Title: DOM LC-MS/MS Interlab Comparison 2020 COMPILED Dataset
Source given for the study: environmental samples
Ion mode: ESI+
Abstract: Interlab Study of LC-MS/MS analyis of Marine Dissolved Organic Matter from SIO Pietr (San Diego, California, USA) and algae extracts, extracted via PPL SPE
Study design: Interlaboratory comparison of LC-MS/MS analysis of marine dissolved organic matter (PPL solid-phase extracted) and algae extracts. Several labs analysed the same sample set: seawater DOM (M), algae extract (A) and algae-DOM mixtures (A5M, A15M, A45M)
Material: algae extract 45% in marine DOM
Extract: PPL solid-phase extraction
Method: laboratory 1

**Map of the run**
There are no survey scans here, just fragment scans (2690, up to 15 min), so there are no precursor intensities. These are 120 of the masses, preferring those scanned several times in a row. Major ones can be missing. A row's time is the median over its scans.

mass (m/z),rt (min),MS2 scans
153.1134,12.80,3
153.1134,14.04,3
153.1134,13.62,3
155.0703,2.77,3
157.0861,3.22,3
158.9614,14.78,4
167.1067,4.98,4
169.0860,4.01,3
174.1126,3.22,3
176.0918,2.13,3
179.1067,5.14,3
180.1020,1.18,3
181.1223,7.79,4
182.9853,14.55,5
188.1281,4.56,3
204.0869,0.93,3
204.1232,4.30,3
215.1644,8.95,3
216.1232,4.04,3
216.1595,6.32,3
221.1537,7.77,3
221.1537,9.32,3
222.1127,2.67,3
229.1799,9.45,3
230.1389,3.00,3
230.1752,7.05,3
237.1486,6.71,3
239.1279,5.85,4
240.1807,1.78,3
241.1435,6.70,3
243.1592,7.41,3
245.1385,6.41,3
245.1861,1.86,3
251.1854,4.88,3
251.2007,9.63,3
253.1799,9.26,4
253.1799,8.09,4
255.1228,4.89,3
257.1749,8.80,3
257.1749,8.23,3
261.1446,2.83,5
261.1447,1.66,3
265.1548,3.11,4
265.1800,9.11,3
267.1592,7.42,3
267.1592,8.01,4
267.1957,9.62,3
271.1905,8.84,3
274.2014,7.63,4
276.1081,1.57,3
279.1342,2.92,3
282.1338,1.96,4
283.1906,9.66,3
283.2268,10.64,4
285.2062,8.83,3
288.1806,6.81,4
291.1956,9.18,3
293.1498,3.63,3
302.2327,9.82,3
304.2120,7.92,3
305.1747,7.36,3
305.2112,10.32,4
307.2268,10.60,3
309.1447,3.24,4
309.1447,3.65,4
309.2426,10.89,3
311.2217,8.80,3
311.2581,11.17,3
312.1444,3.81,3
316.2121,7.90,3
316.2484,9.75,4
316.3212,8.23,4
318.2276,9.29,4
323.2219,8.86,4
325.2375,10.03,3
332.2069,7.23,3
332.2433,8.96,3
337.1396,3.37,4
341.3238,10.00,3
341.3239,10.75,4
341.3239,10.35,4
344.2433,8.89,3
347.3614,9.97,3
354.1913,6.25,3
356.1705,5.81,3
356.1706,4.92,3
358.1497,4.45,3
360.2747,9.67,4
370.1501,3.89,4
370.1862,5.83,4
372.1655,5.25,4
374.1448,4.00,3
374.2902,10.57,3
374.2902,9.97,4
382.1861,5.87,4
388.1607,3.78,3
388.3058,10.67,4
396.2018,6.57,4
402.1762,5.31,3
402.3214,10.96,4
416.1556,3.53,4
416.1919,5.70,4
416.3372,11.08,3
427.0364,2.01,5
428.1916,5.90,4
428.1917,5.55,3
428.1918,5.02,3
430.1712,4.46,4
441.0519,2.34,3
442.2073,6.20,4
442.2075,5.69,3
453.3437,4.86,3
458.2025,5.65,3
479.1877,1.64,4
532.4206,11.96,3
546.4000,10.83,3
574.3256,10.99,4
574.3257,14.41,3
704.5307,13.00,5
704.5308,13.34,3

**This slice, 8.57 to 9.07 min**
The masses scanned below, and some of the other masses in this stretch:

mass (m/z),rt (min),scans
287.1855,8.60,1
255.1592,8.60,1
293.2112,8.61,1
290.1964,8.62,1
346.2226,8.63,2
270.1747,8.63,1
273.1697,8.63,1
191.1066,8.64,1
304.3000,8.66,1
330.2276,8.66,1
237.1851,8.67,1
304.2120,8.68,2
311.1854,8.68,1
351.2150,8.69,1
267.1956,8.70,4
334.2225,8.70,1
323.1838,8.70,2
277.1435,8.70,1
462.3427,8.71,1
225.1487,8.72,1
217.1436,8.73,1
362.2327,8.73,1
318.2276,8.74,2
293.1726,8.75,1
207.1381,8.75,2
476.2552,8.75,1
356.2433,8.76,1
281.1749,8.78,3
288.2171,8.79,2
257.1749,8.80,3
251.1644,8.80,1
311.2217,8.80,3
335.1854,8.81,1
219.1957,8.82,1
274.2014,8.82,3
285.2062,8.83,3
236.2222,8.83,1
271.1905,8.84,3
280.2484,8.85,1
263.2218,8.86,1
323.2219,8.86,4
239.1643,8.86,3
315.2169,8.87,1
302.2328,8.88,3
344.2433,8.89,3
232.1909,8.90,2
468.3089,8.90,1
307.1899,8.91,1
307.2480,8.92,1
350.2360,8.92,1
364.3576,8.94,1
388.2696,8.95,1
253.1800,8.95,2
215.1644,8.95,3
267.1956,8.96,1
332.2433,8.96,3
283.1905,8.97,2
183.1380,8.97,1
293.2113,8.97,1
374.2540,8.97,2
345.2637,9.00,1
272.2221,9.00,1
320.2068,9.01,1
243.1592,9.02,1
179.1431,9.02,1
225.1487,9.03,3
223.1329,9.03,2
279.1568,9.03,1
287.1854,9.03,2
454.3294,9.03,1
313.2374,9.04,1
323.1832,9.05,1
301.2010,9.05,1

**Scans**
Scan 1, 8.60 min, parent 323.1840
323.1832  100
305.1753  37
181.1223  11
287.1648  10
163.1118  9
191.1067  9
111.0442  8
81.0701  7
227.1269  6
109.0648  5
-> Small ions: 163.1118 C11H15O+, 111.0442 C6H7O2+, 109.0648 C7H9O+, 81.0701 C6H9+.

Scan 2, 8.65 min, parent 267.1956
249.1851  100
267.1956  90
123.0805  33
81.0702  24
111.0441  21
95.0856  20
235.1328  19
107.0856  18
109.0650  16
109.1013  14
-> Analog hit: 8-[3-oxo-2-[(E)-pent-2-enyl]cyclopenten-1-yl]octanoic acid | CCC=CCC1=C(CCCCCCCC(=O)O)CCC1=O | [M+H]+ | delta -26.0157 | -C2H2. So [M+H]+ of C16H26O3. The scaffold is a hypothesis.
Assigned peaks:
267.1956 = C16H27O3+ precursor
249.1851 = C16H25O2+ (H2O lost)
123.0805 = C8H11O+
109.1013 = C8H13+
109.0650 = C7H9O+
107.0856 = C8H11+
95.0856 = C7H11+
81.0702 = C6H9+

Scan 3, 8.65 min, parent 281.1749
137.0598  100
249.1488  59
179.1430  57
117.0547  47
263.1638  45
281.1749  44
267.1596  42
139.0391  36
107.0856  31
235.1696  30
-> Composition C16H25O4+; not identified further. (p = 1.00).
Assigned peaks:
281.1749 = C16H25O4+ precursor
267.1596 = C15H23O4+ (CH2 lost)
263.1638 = C16H23O3+ (H2O lost)
249.1488 = C15H21O3+ (CH4O lost)
235.1696 = C15H23O2+ (CH2O2 lost)
179.1430 = C12H19O+
139.0391 = C7H7O3+
137.0598 = C8H9O2+
117.0547 = C5H9O3+
107.0856 = C8H11+

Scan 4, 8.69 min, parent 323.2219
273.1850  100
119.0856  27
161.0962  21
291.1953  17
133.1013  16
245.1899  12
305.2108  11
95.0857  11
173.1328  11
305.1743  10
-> Composition C19H31O4+; not identified further. (p = 0.99).
Assigned peaks:
305.2108 = C19H29O3+ (H2O lost)
291.1953 = C18H27O3+ (CH4O lost)
273.1850 = C18H25O2+
245.1899 = C17H25O+ (C2H6O3 lost)
173.1328 = C13H17+
161.0962 = C11H13O+
133.1013 = C10H13+
119.0856 = C9H11+
95.0857 = C7H11+

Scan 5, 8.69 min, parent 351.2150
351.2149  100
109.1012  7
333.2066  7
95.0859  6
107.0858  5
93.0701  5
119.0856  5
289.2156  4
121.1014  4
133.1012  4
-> Ion C20H31O5+, likely [M+H]+ of C20H30O5; structure open. (p = 0.82).
Assigned peaks:
351.2149 = C20H31O5+ precursor
333.2066 = C20H29O4+ (H2O lost)
289.2156 = C19H29O2+ (CH2O3 lost)
133.1012 = C10H13+
119.0856 = C9H11+
109.1012 = C8H13+
107.0858 = C8H11+
95.0859 = C7H11+
93.0701 = C7H9+

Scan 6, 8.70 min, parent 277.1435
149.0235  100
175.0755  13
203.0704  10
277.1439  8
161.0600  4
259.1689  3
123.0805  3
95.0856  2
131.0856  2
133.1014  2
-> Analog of Dibutyl phthalate (CCCCOC(=O)c1ccccc1C(=O)OCCCC); mass difference -2.0157, -H2. That gives C16H20O4 ([M+H]+). The scaffold is a hypothesis.
Assigned peaks:
277.1439 = C16H21O4+ precursor
203.0704 = C12H11O3+ (C4H10O lost)
149.0235 = C8H5O3+
133.1014 = C10H13+
131.0856 = C10H11+

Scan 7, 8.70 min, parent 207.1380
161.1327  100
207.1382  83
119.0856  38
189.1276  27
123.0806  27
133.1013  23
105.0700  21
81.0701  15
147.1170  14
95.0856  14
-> Composition C13H19O2+; not identified further. (p = 1.00).
Assigned peaks:
207.1382 = C13H19O2+ precursor
189.1276 = C13H17O+ (H2O lost)
161.1327 = C12H17+ (CH2O2 lost)
147.1170 = C11H15+ (C2H4O2 lost)
133.1013 = C10H13+ (C3H6O2 lost)
123.0806 = C8H11O+ (C5H8O lost)
119.0856 = C9H11+ (C4H8O2 lost)
105.0700 = C8H9+
95.0856 = C7H11+
81.0701 = C6H9+

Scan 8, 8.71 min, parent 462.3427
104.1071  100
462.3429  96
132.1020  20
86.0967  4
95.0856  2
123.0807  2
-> [M+H]+ of C24H47NO7; a weak lead is LDGCC 14:0, CCCCCCCCCCCCCC(=O)OCC(O)COC(OCC[N+](C)(C)C)C(=O)[O-] or something close to it. (p = 0.65).
Assigned peaks:
462.3429 = C24H48NO7+ precursor
132.1020 = C6H14NO2+
104.1071 = C5H14NO+
Chance of each structure for C24H47NO7 [M+H]+:
LDGCC 14:0, CCCCCCCCCCCCCC(=O)OCC(O)COC(OCC[N+](C)(C)C)C(=O)[O-] (0.44)
other (0.56)

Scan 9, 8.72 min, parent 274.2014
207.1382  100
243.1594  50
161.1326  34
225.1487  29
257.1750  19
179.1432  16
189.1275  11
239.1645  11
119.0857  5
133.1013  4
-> Composition C14H28NO4+; not identified further. (p = 1.00).
Assigned peaks:
257.1750 = C14H25O4+ (NH3 lost)
243.1594 = C13H23O4+ (CH5N lost)
239.1645 = C14H23O3+ (H2O + NH3 lost)
225.1487 = C13H21O3+
207.1382 = C13H19O2+
189.1275 = C13H17O+
179.1432 = C12H19O+
161.1326 = C12H17+
119.0857 = C9H11+

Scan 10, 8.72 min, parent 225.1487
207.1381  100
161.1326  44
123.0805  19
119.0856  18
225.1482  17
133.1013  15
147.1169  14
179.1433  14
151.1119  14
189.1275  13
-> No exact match. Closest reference: FA 18:2;O3 ([M+H-2H2O]+ 293.2111), shifted by -68.0626 (-C5H8). Ion formula C13H21O3+. Treat the relationship as a lead only.
Assigned peaks:
225.1482 = C13H21O3+ precursor
207.1381 = C13H19O2+ (H2O lost)
189.1275 = C13H17O+ (2 H2O lost)
179.1433 = C12H19O+ (CH2O2 lost)
161.1326 = C12H17+ (CH2O2 + H2O lost)
151.1119 = C10H15O+ (C3H6O2 lost)
147.1169 = C11H15+ (C2H6O3 lost)
133.1013 = C10H13+ (C3H8O3 lost)
123.0805 = C8H11O+
119.0856 = C9H11+

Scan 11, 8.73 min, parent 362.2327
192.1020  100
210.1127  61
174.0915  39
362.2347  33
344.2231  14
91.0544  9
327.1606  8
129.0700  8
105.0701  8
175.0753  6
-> Composition C21H32NO4+; not identified further. (p = 1.00).
Assigned peaks:
362.2347 = C21H32NO4+ precursor
344.2231 = C21H30NO3+ (H2O lost)
210.1127 = C11H16NO3+
192.1020 = C11H14NO2+
175.0753 = C11H11O2+
174.0915 = C11H12NO+
129.0700 = C10H9+
105.0701 = C8H9+
91.0544 = C7H7+

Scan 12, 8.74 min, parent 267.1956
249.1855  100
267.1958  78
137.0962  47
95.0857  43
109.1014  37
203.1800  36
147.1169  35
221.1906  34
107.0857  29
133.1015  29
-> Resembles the [M+H]+ spectrum of b-Caryophyllene oxide (C=C1CCC2OC2(C)CCC2C1CC2(C)C, m/z 221.1900); the precursor differs by +CH2O2. Formula C16H26O3, [M+H]+. The link is tentative.
Assigned peaks:
267.1958 = C16H27O3+ precursor
249.1855 = C16H25O2+ (H2O lost)
221.1906 = C15H25O+ (CH2O2 lost)
203.1800 = C15H23+ (CH2O2 + H2O lost)
147.1169 = C11H15+
137.0962 = C9H13O+
133.1015 = C10H13+
109.1014 = C8H13+
107.0857 = C8H11+
95.0857 = C7H11+

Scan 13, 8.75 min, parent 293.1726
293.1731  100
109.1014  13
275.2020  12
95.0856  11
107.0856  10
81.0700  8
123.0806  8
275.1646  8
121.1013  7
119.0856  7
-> Ion C15H26NaO4+, likely [M+Na]+ of C15H26O4; structure open. (p = 0.80).
Assigned peaks:
293.1731 = C15H26NaO4+ precursor
123.0806 = C8H11O+
119.0856 = C9H11+
109.1014 = C8H13+
107.0856 = C8H11+
95.0856 = C7H11+
81.0700 = C6H9+

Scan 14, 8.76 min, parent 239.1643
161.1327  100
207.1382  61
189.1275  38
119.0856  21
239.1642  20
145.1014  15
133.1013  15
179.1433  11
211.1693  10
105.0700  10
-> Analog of Methyl jasmonate (CCC=CCC1C(=O)CCC1CC(=O)OC); mass difference +14.0157, +CH2. That gives C14H22O3 ([M+H]+). The formula is firmer than the structure.
Assigned peaks:
239.1642 = C14H23O3+ precursor
207.1382 = C13H19O2+ (CH4O lost)
189.1275 = C13H17O+
179.1433 = C12H19O+ (C2H4O2 lost)
161.1327 = C12H17+ (C2H6O3 lost)
145.1014 = C11H13+
133.1013 = C10H13+
119.0856 = C9H11+
105.0700 = C8H9+

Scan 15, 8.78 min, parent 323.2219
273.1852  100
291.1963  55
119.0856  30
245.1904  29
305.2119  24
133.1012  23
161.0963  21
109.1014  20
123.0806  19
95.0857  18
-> Composition C19H31O4+; not identified further. (p = 1.00).
Assigned peaks:
305.2119 = C19H29O3+ (H2O lost)
291.1963 = C18H27O3+ (CH4O lost)
273.1852 = C18H25O2+
245.1904 = C17H25O+ (C2H6O3 lost)
161.0963 = C11H13O+
133.1012 = C10H13+
123.0806 = C8H11O+
119.0856 = C9H11+
109.1014 = C8H13+
95.0857 = C7H11+

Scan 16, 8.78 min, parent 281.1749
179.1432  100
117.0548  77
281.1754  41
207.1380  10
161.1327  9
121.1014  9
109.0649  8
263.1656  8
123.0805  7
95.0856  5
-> Composition C16H25O4+; not identified further. (p = 0.98).
Assigned peaks:
281.1754 = C16H25O4+ precursor
207.1380 = C13H19O2+ (C3H6O2 lost)
179.1432 = C12H19O+
161.1327 = C12H17+
123.0805 = C8H11O+
117.0548 = C5H9O3+
109.0649 = C7H9O+
95.0856 = C7H11+

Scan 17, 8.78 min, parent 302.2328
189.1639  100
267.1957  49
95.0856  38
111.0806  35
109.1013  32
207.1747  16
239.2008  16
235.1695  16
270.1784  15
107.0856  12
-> Composition C16H32NO4+; not identified further. (p = 1.00).
Assigned peaks:
267.1957 = C16H27O3+ (H2O + NH3 lost)
239.2008 = C15H27O2+ (CH5NO2 lost)
235.1695 = C15H23O2+
207.1747 = C14H23O+
189.1639 = C14H21+
111.0806 = C7H11O+
109.1013 = C8H13+
107.0856 = C8H11+
95.0856 = C7H11+

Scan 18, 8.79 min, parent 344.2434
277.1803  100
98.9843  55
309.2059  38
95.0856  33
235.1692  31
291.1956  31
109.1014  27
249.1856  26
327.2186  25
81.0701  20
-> Ion C18H34NO5+, likely [M+NH4]+ of C18H30O5; structure open. (p = 0.94).
Assigned peaks:
309.2059 = C18H29O4+ (H2O + NH3 lost)
291.1956 = C18H27O3+ (2 H2O + NH3 lost)
277.1803 = C17H25O3+
249.1856 = C16H25O2+
235.1692 = C15H23O2+
109.1014 = C8H13+
95.0856 = C7H11+
81.0701 = C6H9+

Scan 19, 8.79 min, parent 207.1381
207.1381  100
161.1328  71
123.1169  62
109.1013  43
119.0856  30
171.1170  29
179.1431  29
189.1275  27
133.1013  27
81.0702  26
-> Composition C13H19O2+; not identified further. (p = 0.97).
Assigned peaks:
207.1381 = C13H19O2+ precursor
189.1275 = C13H17O+ (H2O lost)
179.1431 = C12H19O+ (CO lost)
171.1170 = C13H15+ (2 H2O lost)
161.1328 = C12H17+ (CH2O2 lost)
133.1013 = C10H13+ (C3H6O2 lost)
123.1169 = C9H15+ (C4H4O2 lost)
119.0856 = C9H11+ (C4H8O2 lost)
109.1013 = C8H13+ (C5H6O2 lost)
81.0702 = C6H9+

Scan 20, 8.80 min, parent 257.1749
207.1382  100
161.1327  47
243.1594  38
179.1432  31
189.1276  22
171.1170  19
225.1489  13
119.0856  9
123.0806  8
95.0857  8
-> Composition C14H25O4+; not identified further. (p = 1.00).
Assigned peaks:
243.1594 = C13H23O4+ (CH2 lost)
225.1489 = C13H21O3+ (CH4O lost)
207.1382 = C13H19O2+
189.1276 = C13H17O+
179.1432 = C12H19O+ (C2H6O3 lost)
171.1170 = C13H15+
161.1327 = C12H17+
123.0806 = C8H11O+
119.0856 = C9H11+
95.0857 = C7H11+

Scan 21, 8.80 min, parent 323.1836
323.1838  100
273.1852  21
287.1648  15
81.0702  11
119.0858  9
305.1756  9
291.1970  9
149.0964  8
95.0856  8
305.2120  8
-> Ion C16H28NaO5+, likely [M+Na]+ of C16H28O5; structure open. Another ion of the same compound would help confirm this. (p = 0.73).
Assigned peaks:
323.1838 = C16H28NaO5+ precursor
149.0964 = C10H13O+
119.0858 = C9H11+
95.0856 = C7H11+
81.0702 = C6H9+

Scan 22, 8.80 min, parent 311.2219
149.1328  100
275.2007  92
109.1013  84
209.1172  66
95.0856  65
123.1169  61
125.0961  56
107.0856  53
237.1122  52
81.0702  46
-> Composition C18H31O4+; not identified further. (p = 1.00).
Assigned peaks:
275.2007 = C18H27O2+ (2 H2O lost)
209.1172 = C12H17O3+
149.1328 = C11H17+
125.0961 = C8H13O+
123.1169 = C9H15+
109.1013 = C8H13+
107.0856 = C8H11+
95.0856 = C7H11+
81.0702 = C6H9+

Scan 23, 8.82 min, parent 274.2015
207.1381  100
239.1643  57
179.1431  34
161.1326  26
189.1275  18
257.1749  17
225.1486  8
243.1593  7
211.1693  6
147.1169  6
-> Composition C14H28NO4+; not identified further. (p = 1.00).
Assigned peaks:
257.1749 = C14H25O4+ (NH3 lost)
243.1593 = C13H23O4+ (CH5N lost)
239.1643 = C14H23O3+ (H2O + NH3 lost)
225.1486 = C13H21O3+
211.1693 = C13H23O2+ (CH5NO2 lost)
207.1381 = C13H19O2+
189.1275 = C13H17O+
179.1431 = C12H19O+
161.1326 = C12H17+
147.1169 = C11H15+

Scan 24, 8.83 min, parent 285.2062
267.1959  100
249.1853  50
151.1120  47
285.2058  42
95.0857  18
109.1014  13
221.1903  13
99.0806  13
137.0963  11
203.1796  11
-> Composition C16H29O4+; not identified further. (p = 1.00).
Assigned peaks:
285.2058 = C16H29O4+ precursor
267.1959 = C16H27O3+ (H2O lost)
249.1853 = C16H25O2+ (2 H2O lost)
221.1903 = C15H25O+ (CH2O2 + H2O lost)
203.1796 = C15H23+
151.1120 = C10H15O+
137.0963 = C9H13O+
109.1014 = C8H13+
99.0806 = C6H11O+
95.0857 = C7H11+

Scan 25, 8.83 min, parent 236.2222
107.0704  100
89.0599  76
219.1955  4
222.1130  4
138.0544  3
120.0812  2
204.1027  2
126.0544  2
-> Ion C12H30NO3+, likely [M+NH4]+ of C12H26O3; structure open. (p = 0.96). Class: Organooxygen compounds.
Assigned peaks:
219.1955 = C12H27O3+ (NH3 lost)
107.0704 = C4H11O3+
Chance of each structure for C12H26O3 [M+NH4]+:
2-(2-octoxyethoxy)ethanol, CCCCCCCCOCCOCCO (0.42)
1-methoxy-3-octoxypropan-2-ol, CCCCCCCCOCC(O)COC (0.04)
other (0.54)

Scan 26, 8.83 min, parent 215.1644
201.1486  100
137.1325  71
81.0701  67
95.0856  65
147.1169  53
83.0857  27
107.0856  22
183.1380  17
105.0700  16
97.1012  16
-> Ion C12H23O3+, likely [M+H]+ of C12H22O3; structure open. (p = 1.00).
Assigned peaks:
201.1486 = C11H21O3+ (CH2 lost)
183.1380 = C11H19O2+ (CH4O lost)
147.1169 = C11H15+
137.1325 = C10H17+ (C2H6O3 lost)
107.0856 = C8H11+
105.0700 = C8H9+
97.1012 = C7H13+
95.0856 = C7H11+
83.0857 = C6H11+
81.0701 = C6H9+

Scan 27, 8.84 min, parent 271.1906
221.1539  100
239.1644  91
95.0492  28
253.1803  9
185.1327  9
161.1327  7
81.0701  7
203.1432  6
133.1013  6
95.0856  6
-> Ion C15H27O4+, likely [M+H]+ of C15H26O4; structure open. (p = 0.99).
Assigned peaks:
253.1803 = C15H25O3+ (H2O lost)
239.1644 = C14H23O3+ (CH4O lost)
221.1539 = C14H21O2+
203.1432 = C14H19O+
185.1327 = C14H17+
161.1327 = C12H17+
133.1013 = C10H13+
95.0856 = C7H11+
95.0492 = C6H7O+
81.0701 = C6H9+

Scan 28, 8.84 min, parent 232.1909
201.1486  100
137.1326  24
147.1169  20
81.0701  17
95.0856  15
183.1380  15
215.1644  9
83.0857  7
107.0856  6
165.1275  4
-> Comes out with scan 26, and the two masses fit one molecule, C12H22O3, as [M+H]+ there and [M+NH4]+ here. That would make the ion C12H26NO3+.
Assigned peaks:
215.1644 = C12H23O3+ (NH3 lost)
201.1486 = C11H21O3+ (CH5N lost)
183.1380 = C11H19O2+
165.1275 = C11H17O+
147.1169 = C11H15+
137.1326 = C10H17+
107.0856 = C8H11+
95.0856 = C7H11+
83.0857 = C6H11+
81.0701 = C6H9+

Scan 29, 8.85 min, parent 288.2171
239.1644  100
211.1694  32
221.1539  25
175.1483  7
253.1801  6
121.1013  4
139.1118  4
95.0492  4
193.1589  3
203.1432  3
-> Appears at about the same time as scan 27, and together they fit one molecule, C15H26O4, as [M+H]+ there and [M+NH4]+ here. So this ion is probably C15H30NO4+.
Assigned peaks:
253.1801 = C15H25O3+ (H2O + NH3 lost)
239.1644 = C14H23O3+
221.1539 = C14H21O2+
211.1694 = C13H23O2+ (C2H7NO2 lost)
175.1483 = C13H19+
139.1118 = C9H15O+
95.0492 = C6H7O+

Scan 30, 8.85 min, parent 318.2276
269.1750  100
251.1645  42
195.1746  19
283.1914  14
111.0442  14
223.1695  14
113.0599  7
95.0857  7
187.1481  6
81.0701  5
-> Elutes with scan 21, and the two masses fit one molecule, C16H28O5, as [M+Na]+ there and [M+NH4]+ here. The ion is then C16H32NO5+.
Assigned peaks:
283.1914 = C16H27O4+ (H2O + NH3 lost)
269.1750 = C15H25O4+
251.1645 = C15H23O3+
223.1695 = C14H23O2+
195.1746 = C13H23O+
187.1481 = C14H19+
113.0599 = C6H9O2+
111.0442 = C6H7O2+
95.0857 = C7H11+
81.0701 = C6H9+

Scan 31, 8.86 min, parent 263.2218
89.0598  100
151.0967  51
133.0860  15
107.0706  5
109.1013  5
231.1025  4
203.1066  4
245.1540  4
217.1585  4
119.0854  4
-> Ion C14H31O4+, likely [M+H]+ of C14H30O4; structure open. (p = 0.95). Class: Organooxygen compounds.
Assigned peaks:
151.0967 = C6H15O4+
109.1013 = C8H13+
107.0706 = C4H11O3+
Chance of each structure for C14H30O4 [M+H]+:
2-[2-(2-octoxyethoxy)ethoxy]ethanol, CCCCCCCCOCCOCCOCCO (0.14)
other (0.86)

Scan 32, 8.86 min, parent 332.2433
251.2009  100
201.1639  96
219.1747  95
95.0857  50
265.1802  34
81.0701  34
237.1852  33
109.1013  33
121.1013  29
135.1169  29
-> Composition C17H34NO5+; not identified further. (p = 1.00).
Assigned peaks:
265.1802 = C16H25O3+
251.2009 = C16H27O2+
237.1852 = C15H25O2+
219.1747 = C15H23O+
201.1639 = C15H21+
135.1169 = C10H15+
109.1013 = C8H13+
95.0857 = C7H11+
81.0701 = C6H9+

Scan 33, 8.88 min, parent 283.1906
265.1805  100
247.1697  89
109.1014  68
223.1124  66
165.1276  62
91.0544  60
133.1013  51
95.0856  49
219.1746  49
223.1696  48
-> Composition C16H27O4+; not identified further. (p = 0.97).
Assigned peaks:
265.1805 = C16H25O3+ (H2O lost)
247.1697 = C16H23O2+ (2 H2O lost)
223.1696 = C14H23O2+ (C2H4O2 lost)
219.1746 = C15H23O+ (CH2O2 + H2O lost)
165.1276 = C11H17O+
133.1013 = C10H13+
109.1014 = C8H13+
95.0856 = C7H11+
91.0544 = C7H7+

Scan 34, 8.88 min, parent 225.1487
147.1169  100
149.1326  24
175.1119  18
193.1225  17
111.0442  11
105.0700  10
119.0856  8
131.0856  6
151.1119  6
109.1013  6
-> Composition C13H21O3+; not identified further. (p = 1.00).
Assigned peaks:
193.1225 = C12H17O2+ (CH4O lost)
175.1119 = C12H15O+
151.1119 = C10H15O+ (C3H6O2 lost)
149.1326 = C11H17+ (C2H4O3 lost)
147.1169 = C11H15+ (C2H6O3 lost)
131.0856 = C10H11+
119.0856 = C9H11+
111.0442 = C6H7O2+
109.1013 = C8H13+
105.0700 = C8H9+

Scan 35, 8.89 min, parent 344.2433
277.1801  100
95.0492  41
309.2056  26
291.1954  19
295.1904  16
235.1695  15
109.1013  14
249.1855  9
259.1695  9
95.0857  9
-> Composition C18H34NO5+; not identified further. (p = 1.00).
Assigned peaks:
309.2056 = C18H29O4+ (H2O + NH3 lost)
295.1904 = C17H27O4+
291.1954 = C18H27O3+ (2 H2O + NH3 lost)
277.1801 = C17H25O3+
259.1695 = C17H23O2+
249.1855 = C16H25O2+
235.1695 = C15H23O2+
109.1013 = C8H13+
95.0857 = C7H11+
95.0492 = C6H7O+

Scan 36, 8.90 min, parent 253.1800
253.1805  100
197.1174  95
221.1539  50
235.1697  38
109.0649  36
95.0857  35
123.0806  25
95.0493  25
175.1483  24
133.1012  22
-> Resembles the [M+H]+ spectrum of Nootkatone (C=C(C)C1CCC2=CC(=O)CC(C)C2(C)C1, m/z 219.1743); the precursor differs by +H2O2. Ion C15H25O3+, neutral C15H24O3. The link is tentative.
Assigned peaks:
253.1805 = C15H25O3+ precursor
235.1697 = C15H23O2+ (H2O lost)
197.1174 = C11H17O3+ (C4H8 lost)
175.1483 = C13H19+ (C2H6O3 lost)
133.1012 = C10H13+
123.0806 = C8H11O+
109.0649 = C7H9O+
95.0857 = C7H11+

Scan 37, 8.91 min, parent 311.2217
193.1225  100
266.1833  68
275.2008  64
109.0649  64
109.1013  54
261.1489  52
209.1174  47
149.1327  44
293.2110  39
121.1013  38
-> Composition C18H31O4+; not identified further. (p = 1.00).
Assigned peaks:
293.2110 = C18H29O3+ (H2O lost)
275.2008 = C18H27O2+ (2 H2O lost)
209.1174 = C12H17O3+
193.1225 = C12H17O2+
149.1327 = C11H17+
109.1013 = C8H13+
109.0649 = C7H9O+

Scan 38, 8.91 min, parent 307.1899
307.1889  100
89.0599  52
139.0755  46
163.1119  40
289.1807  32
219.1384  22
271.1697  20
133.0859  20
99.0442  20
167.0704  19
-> Tentative composition C18H27O4+. A better scan would help confirm this. (p = 0.78).
Assigned peaks:
307.1889 = C18H27O4+ precursor
289.1807 = C18H25O3+ (H2O lost)
271.1697 = C18H23O2+ (2 H2O lost)
219.1384 = C14H19O2+ (C4H8O2 lost)
167.0704 = C9H11O3+
163.1119 = C11H15O+
139.0755 = C8H11O2+
99.0442 = C5H7O2+

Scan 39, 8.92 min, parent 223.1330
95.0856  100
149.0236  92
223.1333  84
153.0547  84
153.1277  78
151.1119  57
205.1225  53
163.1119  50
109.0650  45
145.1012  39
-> Composition C13H19O3+; not identified further. (p = 0.99).
Assigned peaks:
223.1333 = C13H19O3+ precursor
205.1225 = C13H17O2+ (H2O lost)
163.1119 = C11H15O+ (C2H4O2 lost)
153.1277 = C10H17O+ (C3H2O2 lost)
153.0547 = C8H9O3+ (C5H10 lost)
151.1119 = C10H15O+ (C3H4O2 lost)
145.1012 = C11H13+ (C2H6O3 lost)
109.0650 = C7H9O+
95.0856 = C7H11+

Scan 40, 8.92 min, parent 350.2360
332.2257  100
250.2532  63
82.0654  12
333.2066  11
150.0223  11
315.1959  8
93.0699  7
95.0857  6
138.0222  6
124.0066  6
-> Ion C17H36NO4S+, likely [M+H]+ of C17H35NO4S; structure open. (p = 0.86).
Assigned peaks:
332.2257 = C17H34NO3S+ (H2O lost)
250.2532 = C17H32N+
150.0223 = C4H8NO3S+
138.0222 = C3H8NO3S+
124.0066 = C2H6NO3S+
95.0857 = C7H11+
93.0699 = C7H9+
82.0654 = C5H8N+

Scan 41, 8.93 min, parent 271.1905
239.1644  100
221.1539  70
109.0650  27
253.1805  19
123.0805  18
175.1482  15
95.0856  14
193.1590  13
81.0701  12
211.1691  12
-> Ion C15H27O4+, likely [M+H]+ of C15H26O4; structure open. (p = 0.97).
Assigned peaks:
253.1805 = C15H25O3+ (H2O lost)
239.1644 = C14H23O3+ (CH4O lost)
221.1539 = C14H21O2+
211.1691 = C13H23O2+ (C2H4O2 lost)
193.1590 = C13H21O+ (C2H6O3 lost)
175.1482 = C13H19+
123.0805 = C8H11O+
109.0650 = C7H9O+
95.0856 = C7H11+
81.0701 = C6H9+

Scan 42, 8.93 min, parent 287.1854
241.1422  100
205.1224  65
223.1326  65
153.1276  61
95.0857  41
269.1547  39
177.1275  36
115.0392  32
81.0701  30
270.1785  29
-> Ion C15H27O5+, likely [M+H]+ of C15H26O5; structure open. (p = 0.96).
Assigned peaks:
223.1326 = C13H19O3+
205.1224 = C13H17O2+
177.1275 = C12H17O+
153.1276 = C10H17O+
115.0392 = C5H7O3+
95.0857 = C7H11+
81.0701 = C6H9+

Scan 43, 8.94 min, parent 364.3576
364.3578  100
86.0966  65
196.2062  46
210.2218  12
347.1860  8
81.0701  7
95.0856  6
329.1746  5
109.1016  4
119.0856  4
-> Tentative composition C24H46NO+. (p = 0.84).
Assigned peaks:
364.3578 = C24H46NO+ precursor
210.2218 = C14H28N+
196.2062 = C13H26N+
119.0856 = C9H11+
109.1016 = C8H13+
95.0856 = C7H11+
86.0966 = C5H12N+
81.0701 = C6H9+

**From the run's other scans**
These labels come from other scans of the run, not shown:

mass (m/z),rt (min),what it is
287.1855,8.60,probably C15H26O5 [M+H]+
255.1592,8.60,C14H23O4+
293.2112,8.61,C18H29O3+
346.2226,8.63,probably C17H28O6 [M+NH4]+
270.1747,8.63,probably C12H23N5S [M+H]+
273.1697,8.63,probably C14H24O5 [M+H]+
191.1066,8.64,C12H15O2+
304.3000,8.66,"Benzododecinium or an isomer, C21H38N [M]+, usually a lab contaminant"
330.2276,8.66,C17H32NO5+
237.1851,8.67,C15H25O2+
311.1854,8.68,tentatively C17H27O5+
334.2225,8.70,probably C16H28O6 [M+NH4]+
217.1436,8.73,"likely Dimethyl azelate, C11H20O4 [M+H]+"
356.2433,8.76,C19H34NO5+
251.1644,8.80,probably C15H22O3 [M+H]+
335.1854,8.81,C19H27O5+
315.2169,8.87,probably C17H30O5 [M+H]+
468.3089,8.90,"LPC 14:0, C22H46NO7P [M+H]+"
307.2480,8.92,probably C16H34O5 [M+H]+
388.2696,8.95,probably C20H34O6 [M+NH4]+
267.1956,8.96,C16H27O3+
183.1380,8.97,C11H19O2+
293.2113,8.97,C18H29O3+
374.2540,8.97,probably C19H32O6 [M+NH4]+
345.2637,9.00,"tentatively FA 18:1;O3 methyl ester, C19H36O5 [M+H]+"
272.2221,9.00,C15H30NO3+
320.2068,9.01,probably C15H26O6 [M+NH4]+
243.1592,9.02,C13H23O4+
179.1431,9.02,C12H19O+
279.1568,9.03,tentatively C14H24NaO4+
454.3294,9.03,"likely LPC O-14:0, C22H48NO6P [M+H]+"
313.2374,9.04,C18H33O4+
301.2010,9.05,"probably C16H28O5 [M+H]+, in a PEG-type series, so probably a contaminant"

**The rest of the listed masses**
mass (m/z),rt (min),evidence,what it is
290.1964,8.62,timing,probably [M+NH4]+ of the molecule that gives 273.1697 (C14H24O5)
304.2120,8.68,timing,probably [M+NH4]+ of the molecule that gives 287.1855 (C15H26O5)
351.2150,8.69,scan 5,probably C20H30O5 [M+H]+
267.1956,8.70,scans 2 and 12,probably C16H26O3 [M+H]+
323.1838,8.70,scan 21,probably C16H28O5 [M+Na]+
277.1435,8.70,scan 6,probably C16H20O4 [M+H]+
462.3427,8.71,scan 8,"tentatively LDGCC 14:0 or an isomer, C24H47NO7 [M+H]+"
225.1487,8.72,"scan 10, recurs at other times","C13H21O3+ (perhaps background, or a peak's tail)"
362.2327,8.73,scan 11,C21H32NO4+
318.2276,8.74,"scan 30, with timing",probably [M+NH4]+ of the molecule that gives 323.1838 (C16H28O5)
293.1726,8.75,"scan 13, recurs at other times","probably C15H26O4 [M+Na]+ (perhaps background, or a peak's tail)"
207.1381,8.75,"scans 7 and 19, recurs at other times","C13H19O2+ (perhaps background, or a peak's tail)"
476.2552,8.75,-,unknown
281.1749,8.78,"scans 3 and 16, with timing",probably [M+H-2H2O]+ of the molecule that gives 334.2225 (C16H28O6)
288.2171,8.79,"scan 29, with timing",probably [M+NH4]+ of the molecule that gives 271.1905 (C15H26O4)
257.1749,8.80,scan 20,"C14H25O4+, in a PEG-type series, so probably a contaminant"
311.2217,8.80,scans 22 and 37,C18H31O4+
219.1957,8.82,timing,probably [M+H]+ of the molecule that gives 236.2222 (C12H26O3)
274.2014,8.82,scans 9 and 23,C14H28NO4+
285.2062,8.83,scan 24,C16H29O4+
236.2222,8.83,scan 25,probably C12H26O3 [M+NH4]+
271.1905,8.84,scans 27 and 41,probably C15H26O4 [M+H]+
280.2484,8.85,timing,probably [M+NH4]+ of the molecule that gives 263.2218 (C14H30O4)
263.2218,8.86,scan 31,probably C14H30O4 [M+H]+
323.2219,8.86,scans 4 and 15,C19H31O4+
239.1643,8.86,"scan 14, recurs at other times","probably C14H22O3 [M+H]+ (perhaps background, or a peak's tail)"
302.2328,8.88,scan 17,C16H32NO4+
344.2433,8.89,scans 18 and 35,probably C18H30O5 [M+NH4]+
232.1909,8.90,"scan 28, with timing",probably [M+NH4]+ of the molecule that gives 215.1644 (C12H22O3)
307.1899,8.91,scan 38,tentatively C18H27O4+
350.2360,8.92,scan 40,probably C17H35NO4S [M+H]+
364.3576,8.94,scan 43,tentatively C24H46NO+
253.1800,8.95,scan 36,probably C15H24O3 [M+H]+
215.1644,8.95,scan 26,probably C12H22O3 [M+H]+
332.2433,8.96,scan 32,C17H34NO5+
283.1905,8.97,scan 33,C16H27O4+
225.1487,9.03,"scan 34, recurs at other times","C13H21O3+ (perhaps background, or a peak's tail)"
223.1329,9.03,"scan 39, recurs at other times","C13H19O3+ (perhaps background, or a peak's tail)"
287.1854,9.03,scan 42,probably C15H26O5 [M+H]+
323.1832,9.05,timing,"probably [M+Na]+ of the molecule that gives 301.2010 (C16H28O5), in a PEG-type series, so probably a contaminant"

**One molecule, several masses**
- At 8.60 min, 2 masses probably come from one molecule, C15H26O5: 287.1855 [M+H]+ and 304.2120 [M+NH4]+.
- At 8.63 min, 2 masses probably come from one molecule, C14H24O5: 273.1697 [M+H]+ and 290.1964 [M+NH4]+.
- At 8.70 min, 2 masses probably come from one molecule, C16H28O6: 334.2225 [M+NH4]+ and 281.1749 [M+H-2H2O]+.
- At 8.70 min, 2 masses probably come from one molecule, C16H28O5: 323.1838 [M+Na]+ and 318.2276 [M+NH4]+.
- At 8.83 min, 2 masses probably come from one molecule, C12H26O3: 236.2222 [M+NH4]+ and 219.1957 [M+H]+.
- At 8.84 min, 2 masses probably come from one molecule, C15H26O4: 271.1905 [M+H]+ and 288.2171 [M+NH4]+.
- At 8.86 min, 2 masses probably come from one molecule, C14H30O4: 263.2218 [M+H]+ and 280.2484 [M+NH4]+.
- At 8.95 min, 2 masses probably come from one molecule, C12H22O3: 215.1644 [M+H]+ and 232.1909 [M+NH4]+.
- At 9.05 min, 2 masses probably come from one molecule, C16H28O5, in a PEG-type series, so probably a contaminant: 301.2010 [M+H]+ and 323.1832 [M+Na]+.